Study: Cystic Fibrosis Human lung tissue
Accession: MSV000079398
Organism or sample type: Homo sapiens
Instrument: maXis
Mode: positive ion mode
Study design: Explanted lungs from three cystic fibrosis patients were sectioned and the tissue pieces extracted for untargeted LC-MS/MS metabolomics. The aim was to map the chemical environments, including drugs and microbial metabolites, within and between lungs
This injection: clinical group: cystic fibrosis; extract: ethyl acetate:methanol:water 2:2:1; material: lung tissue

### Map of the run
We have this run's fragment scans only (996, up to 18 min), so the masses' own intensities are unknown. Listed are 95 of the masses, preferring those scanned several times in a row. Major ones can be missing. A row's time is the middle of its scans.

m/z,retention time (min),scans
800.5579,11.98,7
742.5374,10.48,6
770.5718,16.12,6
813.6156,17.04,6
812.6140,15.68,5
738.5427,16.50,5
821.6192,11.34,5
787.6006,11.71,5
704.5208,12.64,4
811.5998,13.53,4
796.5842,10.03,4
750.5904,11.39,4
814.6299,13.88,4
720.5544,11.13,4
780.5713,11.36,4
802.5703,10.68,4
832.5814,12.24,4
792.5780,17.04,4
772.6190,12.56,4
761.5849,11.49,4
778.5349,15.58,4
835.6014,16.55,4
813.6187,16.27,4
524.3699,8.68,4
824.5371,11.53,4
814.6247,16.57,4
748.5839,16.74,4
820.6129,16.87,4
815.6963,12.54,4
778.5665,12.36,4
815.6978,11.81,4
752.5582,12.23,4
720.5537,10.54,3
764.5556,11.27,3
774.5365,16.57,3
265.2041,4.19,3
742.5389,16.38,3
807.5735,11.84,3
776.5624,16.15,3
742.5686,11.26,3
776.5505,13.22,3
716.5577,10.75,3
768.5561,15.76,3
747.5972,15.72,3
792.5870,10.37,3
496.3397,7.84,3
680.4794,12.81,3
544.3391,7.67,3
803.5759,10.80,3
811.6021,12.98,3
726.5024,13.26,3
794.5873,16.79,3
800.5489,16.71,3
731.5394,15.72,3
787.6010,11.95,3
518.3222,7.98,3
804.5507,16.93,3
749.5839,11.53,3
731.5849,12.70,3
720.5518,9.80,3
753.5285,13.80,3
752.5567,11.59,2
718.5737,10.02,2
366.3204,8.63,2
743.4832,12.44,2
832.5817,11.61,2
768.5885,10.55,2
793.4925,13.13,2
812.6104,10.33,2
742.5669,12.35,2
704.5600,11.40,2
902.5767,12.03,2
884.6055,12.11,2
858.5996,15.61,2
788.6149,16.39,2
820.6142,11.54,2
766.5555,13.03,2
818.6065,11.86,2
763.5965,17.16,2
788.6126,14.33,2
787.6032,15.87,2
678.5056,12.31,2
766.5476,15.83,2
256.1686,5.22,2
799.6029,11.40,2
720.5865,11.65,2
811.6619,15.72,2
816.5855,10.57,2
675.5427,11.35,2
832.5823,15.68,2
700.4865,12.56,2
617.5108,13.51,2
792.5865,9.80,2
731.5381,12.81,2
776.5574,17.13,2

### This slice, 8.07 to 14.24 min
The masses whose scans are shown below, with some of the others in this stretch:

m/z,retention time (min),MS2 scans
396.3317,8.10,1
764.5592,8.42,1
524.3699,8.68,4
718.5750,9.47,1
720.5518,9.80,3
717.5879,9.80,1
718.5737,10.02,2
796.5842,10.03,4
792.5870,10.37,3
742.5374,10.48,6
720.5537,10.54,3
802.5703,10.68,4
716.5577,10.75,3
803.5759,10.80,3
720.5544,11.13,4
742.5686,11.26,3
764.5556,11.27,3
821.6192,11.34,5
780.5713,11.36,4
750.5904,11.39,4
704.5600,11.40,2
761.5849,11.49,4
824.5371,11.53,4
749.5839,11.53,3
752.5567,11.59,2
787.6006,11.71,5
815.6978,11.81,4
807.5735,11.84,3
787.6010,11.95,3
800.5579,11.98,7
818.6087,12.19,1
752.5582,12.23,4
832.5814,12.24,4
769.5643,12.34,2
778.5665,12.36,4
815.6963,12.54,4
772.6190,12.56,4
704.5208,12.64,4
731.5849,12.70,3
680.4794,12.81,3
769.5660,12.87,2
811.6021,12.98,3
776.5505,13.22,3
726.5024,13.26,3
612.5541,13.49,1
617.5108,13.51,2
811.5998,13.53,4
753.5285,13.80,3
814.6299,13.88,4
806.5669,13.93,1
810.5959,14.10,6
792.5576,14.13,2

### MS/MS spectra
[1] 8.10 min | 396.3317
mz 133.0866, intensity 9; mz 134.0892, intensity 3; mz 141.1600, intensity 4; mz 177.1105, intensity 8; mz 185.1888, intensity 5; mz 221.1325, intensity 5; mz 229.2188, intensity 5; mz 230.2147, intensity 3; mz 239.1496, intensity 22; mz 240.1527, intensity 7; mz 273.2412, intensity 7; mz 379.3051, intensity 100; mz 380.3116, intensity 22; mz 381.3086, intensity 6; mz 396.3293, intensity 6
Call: [M+NH4]+ of C20H42O6; a weak lead is 2-[2-[2-[2-(2-decoxyethoxy)ethoxy]ethoxy]ethoxy]ethanol, CCCCCCCCCCOCCOCCOCCOCCOCCO or something close to it.
Ranked candidates for C20H42O6 [M+NH4]+:
- 2-[2-[2-[2-(2-decoxyethoxy)ethoxy]ethoxy]ethoxy]ethanol, CCCCCCCCCCOCCOCCOCCOCCOCCO: 0.35
- CC(C)CCCCCCCOCCOCCOCCOCCOCCO: 0.11
- CCCCCCC(C)CCOCCOCCOCCOCCOCCO: 0.05
- CCCCC(C)CCCCOCCOCCOCCOCCOCCO: 0.05
- CCCCCCCC(C)COCCOCCOCCOCCOCCO: 0.05
- other: 0.39
Peak formulas, by exact mass:
- m/z 396.3293 precursor
- m/z 379.3051 C20H43O6+ (loss of NH3)
- m/z 239.1496 C10H23O6+ (loss of C10H23N)
- m/z 185.1888 C12H25O+
- m/z 177.1105 C8H17O4+
- m/z 133.0866 C6H13O3+

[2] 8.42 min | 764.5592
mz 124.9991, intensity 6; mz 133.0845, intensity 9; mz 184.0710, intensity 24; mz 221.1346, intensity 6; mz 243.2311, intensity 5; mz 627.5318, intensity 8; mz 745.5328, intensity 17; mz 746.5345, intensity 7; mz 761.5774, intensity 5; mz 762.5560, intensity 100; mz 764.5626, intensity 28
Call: Ion formula probably C44H79NO7P+. Some main peaks are unassigned, so the spectrum may be mixed.

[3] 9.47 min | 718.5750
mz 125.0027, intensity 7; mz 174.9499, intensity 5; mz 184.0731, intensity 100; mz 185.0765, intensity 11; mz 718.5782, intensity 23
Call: Probably PC O-32:1, C40H80NO7P, as [M+H]+.

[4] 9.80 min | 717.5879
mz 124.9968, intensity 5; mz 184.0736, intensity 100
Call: C40H82N2O6P+; most likely C40H81N2O6P as [M+H]+. No structure assigned.

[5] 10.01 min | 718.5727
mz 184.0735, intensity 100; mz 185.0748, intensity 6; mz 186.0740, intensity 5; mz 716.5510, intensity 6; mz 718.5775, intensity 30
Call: C40H81NO7P+; most likely C40H80NO7P as [M+H]+. No structure assigned.

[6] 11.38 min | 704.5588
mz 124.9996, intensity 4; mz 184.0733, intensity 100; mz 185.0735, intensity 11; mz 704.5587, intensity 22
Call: Tentatively the lipid PC O-31:1 (C39H78NO7P, [M+H]+).

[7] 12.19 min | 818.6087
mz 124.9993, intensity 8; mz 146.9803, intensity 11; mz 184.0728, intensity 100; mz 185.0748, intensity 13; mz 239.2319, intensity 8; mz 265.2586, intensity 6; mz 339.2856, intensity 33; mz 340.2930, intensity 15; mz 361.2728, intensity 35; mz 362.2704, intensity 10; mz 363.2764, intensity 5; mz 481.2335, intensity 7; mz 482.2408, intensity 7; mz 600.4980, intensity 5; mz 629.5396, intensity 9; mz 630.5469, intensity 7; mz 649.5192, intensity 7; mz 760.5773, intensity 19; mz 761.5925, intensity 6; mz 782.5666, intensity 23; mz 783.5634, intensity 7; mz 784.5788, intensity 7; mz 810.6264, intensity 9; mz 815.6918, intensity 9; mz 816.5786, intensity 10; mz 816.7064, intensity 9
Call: Tentatively the lipid PC O-40:7 (C48H84NO7P, [M+H]+).
Peak formulas, by exact mass:
- m/z 783.5634 C48H80O6P+ (loss of H2O + NH3)
- m/z 630.5469 C40H72NO4+ (loss of C8H13O3P)
- m/z 600.4980 C38H66NO4+
- m/z 481.2335 C25H38O7P+
- m/z 362.2704 C22H36NO3+
- m/z 361.2728 C23H37O3+

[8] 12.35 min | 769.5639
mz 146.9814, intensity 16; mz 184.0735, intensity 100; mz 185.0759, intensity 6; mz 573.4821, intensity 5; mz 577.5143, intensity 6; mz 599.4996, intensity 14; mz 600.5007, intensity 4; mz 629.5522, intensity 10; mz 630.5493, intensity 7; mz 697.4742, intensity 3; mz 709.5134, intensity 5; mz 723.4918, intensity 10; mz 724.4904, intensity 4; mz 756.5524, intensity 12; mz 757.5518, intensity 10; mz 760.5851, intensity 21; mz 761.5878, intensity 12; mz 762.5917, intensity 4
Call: Tentatively the lipid SM 36:1;O2 (C41H83N2O6P, [M+K]+). Another ion of the same compound would help confirm this.

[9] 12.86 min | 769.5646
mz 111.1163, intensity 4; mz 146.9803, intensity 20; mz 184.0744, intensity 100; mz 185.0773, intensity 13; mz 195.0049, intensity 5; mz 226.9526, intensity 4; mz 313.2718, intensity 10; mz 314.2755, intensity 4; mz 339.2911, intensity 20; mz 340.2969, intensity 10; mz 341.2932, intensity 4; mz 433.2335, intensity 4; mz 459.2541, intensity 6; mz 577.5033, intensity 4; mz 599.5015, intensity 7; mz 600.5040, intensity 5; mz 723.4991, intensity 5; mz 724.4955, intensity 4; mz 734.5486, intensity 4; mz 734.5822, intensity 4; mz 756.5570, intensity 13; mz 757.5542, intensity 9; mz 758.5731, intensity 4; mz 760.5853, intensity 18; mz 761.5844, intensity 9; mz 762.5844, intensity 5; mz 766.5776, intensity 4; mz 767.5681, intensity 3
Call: Tentatively the lipid SM 36:1;O2 (C41H83N2O6P, [M+K]+). Another ion of the same compound would help confirm this.
Peak formulas, by exact mass:
- m/z 313.2718 C19H37O3+

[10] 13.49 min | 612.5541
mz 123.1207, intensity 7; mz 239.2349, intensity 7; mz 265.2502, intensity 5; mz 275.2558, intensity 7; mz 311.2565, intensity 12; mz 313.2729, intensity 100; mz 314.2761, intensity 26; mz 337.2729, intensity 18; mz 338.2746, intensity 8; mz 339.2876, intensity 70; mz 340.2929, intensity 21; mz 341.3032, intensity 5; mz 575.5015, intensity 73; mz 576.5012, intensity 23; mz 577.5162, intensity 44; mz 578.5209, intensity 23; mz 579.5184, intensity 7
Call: DG 16:0_18:1, C37H70O5, [M+NH4]+; diacylglycerol by its class-specific fragments.
Peak formulas, by exact mass:
- m/z 577.5162 C37H69O4+ (loss of H2O + NH3)
- m/z 341.3032 C21H41O3+
- m/z 339.2876 C21H39O3+
- m/z 313.2729 C19H37O3+
- m/z 311.2565 C19H35O3+
- m/z 275.2558 C16H35O3+
- m/z 265.2502 C18H33O+
- m/z 239.2349 C16H31O+

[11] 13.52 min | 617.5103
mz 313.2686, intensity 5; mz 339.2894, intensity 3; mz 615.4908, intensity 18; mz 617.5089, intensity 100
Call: Appears at about the same time as scan 10, and together they fit one molecule, C37H70O5, as [M+NH4]+ there and [M+Na]+ here. So this ion is probably C37H70NaO5+.

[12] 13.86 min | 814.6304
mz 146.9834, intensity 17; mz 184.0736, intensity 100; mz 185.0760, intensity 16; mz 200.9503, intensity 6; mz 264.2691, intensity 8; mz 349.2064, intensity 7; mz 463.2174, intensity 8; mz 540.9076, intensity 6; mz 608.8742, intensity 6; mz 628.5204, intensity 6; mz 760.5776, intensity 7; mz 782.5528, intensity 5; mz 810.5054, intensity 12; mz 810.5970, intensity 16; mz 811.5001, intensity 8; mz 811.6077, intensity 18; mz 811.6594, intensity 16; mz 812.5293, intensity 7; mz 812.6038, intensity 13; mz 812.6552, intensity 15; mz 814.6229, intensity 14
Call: Ion formula probably C46H89NO8P+.
Peak formulas, by exact mass:
- m/z 814.6229 precursor
- m/z 264.2691 C18H34N+

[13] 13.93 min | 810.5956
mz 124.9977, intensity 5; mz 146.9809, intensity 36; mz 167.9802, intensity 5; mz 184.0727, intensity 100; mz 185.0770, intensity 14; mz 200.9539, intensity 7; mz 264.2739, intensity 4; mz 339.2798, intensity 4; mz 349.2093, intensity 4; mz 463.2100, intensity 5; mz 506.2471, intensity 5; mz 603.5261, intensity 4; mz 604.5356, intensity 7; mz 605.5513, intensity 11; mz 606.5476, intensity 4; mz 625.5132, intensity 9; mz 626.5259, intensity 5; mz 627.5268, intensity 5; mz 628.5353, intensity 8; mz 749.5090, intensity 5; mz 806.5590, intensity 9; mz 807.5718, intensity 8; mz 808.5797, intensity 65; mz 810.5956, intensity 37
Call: C46H85NO8P+; most likely C46H84NO8P as [M+H]+. No structure assigned.

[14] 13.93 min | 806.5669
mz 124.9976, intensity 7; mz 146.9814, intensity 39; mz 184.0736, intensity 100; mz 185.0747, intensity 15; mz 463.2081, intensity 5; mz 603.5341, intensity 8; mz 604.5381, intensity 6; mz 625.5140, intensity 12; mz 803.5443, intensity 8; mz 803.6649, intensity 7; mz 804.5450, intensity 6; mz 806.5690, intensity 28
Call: C46H81NO8P+; most likely C46H80NO8P as [M+H]+. No structure assigned. Likely class: Glycerophospholipids.
Peak formulas, by exact mass:
- m/z 806.5690 precursor
- m/z 604.5381 C35H75NO4P+
- m/z 603.5341 C39H71O4+

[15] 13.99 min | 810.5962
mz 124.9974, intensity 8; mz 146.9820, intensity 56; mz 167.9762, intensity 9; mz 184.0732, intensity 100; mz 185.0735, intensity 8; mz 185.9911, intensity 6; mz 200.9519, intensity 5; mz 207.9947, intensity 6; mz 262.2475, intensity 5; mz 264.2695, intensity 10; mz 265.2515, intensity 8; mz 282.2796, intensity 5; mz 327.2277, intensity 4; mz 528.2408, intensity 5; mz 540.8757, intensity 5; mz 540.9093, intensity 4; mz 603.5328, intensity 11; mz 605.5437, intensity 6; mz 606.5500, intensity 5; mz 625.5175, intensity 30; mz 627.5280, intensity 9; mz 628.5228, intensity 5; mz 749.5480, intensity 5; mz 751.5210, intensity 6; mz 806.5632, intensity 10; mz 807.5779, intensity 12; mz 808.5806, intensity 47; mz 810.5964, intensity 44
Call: Probably PC 38:4, C46H84NO8P, as [M+H]+.
Peak formulas, by exact mass:
- m/z 810.5964 precursor
- m/z 751.5210 C43H76O8P+ (loss of C3H9N)
- m/z 749.5480 C44H78O7P+ (loss of C2H7NO)
- m/z 603.5328 C39H71O4+
- m/z 327.2277 C15H36O5P+
- m/z 282.2796 C18H36NO+
- m/z 265.2515 C18H33O+
- m/z 264.2695 C18H34N+

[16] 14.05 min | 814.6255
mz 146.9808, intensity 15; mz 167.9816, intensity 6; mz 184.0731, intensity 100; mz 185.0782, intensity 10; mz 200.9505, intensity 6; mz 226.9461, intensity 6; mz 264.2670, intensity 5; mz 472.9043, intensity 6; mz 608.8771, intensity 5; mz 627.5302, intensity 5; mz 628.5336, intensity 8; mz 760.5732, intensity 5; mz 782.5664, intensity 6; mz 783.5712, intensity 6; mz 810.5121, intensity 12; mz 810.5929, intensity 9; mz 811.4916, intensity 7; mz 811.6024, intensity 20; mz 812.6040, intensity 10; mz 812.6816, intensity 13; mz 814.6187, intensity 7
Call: C46H89NO8P+; most likely C46H88NO8P as [M+H]+. No structure assigned. Likely class: Glycerophospholipids. A better scan would help confirm this.
Peak formulas, by exact mass:
- m/z 264.2670 C18H34N+

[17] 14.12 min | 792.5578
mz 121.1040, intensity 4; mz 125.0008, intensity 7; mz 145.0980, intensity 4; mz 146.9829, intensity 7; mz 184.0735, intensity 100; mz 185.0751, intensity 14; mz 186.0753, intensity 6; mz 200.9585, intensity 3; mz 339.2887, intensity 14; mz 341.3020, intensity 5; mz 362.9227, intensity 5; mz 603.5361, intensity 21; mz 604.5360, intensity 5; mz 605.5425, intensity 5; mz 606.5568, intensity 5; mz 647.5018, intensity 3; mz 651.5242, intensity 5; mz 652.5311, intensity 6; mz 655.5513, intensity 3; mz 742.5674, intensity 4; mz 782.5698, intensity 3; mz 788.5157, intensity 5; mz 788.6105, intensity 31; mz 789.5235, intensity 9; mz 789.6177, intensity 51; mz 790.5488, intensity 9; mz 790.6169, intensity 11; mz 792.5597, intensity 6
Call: Tentatively the lipid PS 35:2 (C41H76NO10P, [M+NH4]+). The selected precursor is its M+1 isotope peak.

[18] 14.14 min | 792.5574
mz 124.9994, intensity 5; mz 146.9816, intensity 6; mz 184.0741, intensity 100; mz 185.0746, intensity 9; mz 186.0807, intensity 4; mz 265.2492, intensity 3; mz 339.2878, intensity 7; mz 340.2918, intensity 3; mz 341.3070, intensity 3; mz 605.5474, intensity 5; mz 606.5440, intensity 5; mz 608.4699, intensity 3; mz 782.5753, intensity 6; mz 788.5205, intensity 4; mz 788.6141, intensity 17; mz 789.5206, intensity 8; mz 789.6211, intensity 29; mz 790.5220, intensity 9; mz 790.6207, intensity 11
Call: Tentatively the lipid PS 35:2 (C41H76NO10P, [M+NH4]+). The selected precursor is its M+1 isotope peak.

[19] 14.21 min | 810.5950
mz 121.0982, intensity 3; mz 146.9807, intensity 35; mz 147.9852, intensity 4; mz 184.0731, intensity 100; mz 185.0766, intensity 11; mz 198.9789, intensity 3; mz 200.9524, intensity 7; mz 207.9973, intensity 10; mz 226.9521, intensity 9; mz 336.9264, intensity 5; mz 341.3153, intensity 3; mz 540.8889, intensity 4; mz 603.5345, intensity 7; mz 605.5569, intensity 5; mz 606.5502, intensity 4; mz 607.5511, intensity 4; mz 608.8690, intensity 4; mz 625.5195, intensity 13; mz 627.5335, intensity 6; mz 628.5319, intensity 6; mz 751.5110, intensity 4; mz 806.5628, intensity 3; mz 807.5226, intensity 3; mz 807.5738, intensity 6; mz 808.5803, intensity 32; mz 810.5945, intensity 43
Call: Probably PC 38:4, C46H84NO8P, as [M+H]+.
Peak formulas, by exact mass:
- m/z 810.5945 precursor
- m/z 628.5319 C40H70NO4+ (loss of C6H15O4P)
- m/z 627.5335 C41H71O4+ (loss of C5H14NO4P)
- m/z 603.5345 C39H71O4+

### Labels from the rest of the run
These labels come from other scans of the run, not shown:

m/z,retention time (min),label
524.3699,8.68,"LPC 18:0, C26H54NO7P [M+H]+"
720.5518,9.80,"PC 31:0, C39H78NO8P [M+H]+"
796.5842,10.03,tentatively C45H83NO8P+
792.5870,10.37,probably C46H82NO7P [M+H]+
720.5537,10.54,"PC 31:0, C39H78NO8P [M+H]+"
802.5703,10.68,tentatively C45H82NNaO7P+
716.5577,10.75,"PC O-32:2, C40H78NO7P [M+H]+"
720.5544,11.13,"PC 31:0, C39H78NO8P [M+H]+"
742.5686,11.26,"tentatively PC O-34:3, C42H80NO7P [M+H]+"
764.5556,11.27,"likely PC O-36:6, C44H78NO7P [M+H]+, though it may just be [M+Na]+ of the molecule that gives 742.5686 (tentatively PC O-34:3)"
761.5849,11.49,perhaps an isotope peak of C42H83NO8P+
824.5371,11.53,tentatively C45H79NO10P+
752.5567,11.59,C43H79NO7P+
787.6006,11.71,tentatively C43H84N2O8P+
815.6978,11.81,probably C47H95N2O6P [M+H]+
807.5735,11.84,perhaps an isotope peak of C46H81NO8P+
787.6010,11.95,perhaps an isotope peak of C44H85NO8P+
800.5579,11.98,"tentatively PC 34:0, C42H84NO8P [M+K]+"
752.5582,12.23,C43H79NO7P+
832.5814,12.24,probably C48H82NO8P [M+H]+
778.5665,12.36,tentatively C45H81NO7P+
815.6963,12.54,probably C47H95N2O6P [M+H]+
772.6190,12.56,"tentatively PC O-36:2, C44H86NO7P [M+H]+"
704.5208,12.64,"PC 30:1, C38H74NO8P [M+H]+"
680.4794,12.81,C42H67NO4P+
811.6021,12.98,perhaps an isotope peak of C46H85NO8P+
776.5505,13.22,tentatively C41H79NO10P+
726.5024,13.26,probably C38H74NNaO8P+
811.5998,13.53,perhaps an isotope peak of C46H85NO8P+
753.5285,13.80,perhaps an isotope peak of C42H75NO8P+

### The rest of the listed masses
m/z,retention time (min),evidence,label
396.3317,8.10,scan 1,"tentatively 2-[2-[2-[2-(2-decoxyethoxy)ethoxy]ethoxy]ethoxy]ethanol or an isomer, C20H42O6 [M+NH4]+, usually a lab contaminant"
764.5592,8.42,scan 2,tentatively C44H79NO7P+ (the spectrum may be mixed)
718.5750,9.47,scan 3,"likely PC O-32:1, C40H80NO7P [M+H]+"
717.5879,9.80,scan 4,probably C40H81N2O6P [M+H]+
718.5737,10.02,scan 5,probably C40H80NO7P [M+H]+
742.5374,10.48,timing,probably [M+Na]+ of the molecule that gives 720.5537 (PC 31:0)
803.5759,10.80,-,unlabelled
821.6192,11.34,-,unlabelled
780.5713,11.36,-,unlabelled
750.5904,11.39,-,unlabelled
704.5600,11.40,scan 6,"tentatively PC O-31:1, C39H78NO7P [M+H]+"
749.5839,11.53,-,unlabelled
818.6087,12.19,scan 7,"tentatively PC O-40:7, C48H84NO7P [M+H]+"
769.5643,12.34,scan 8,"tentatively SM 36:1;O2, C41H83N2O6P [M+K]+"
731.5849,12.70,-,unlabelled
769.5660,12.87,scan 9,"tentatively SM 36:1;O2, C41H83N2O6P [M+K]+"
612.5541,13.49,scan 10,"DG 16:0_18:1, C37H70O5 [M+NH4]+"
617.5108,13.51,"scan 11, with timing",probably [M+Na]+ of the molecule that gives 612.5541 (DG 16:0_18:1)
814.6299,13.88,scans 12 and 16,probably C46H88NO8P [M+H]+
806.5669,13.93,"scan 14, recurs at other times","probably C46H80NO8P [M+H]+ (perhaps background, or a peak's tail)"
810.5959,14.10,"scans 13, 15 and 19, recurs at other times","likely PC 38:4, C46H84NO8P [M+H]+ (perhaps background, or a peak's tail)"
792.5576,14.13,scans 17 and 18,perhaps an isotope peak of C41H80N2O10P+

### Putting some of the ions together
- At 10.54 min, 2 masses probably come from one molecule, PC 31:0 (C39H78NO8P): 720.5537 [M+H]+ and 742.5374 [M+Na]+.
- At 13.49 min, 2 masses probably come from one molecule, DG 16:0_18:1 (C37H70O5): 612.5541 [M+NH4]+ and 617.5108 [M+Na]+.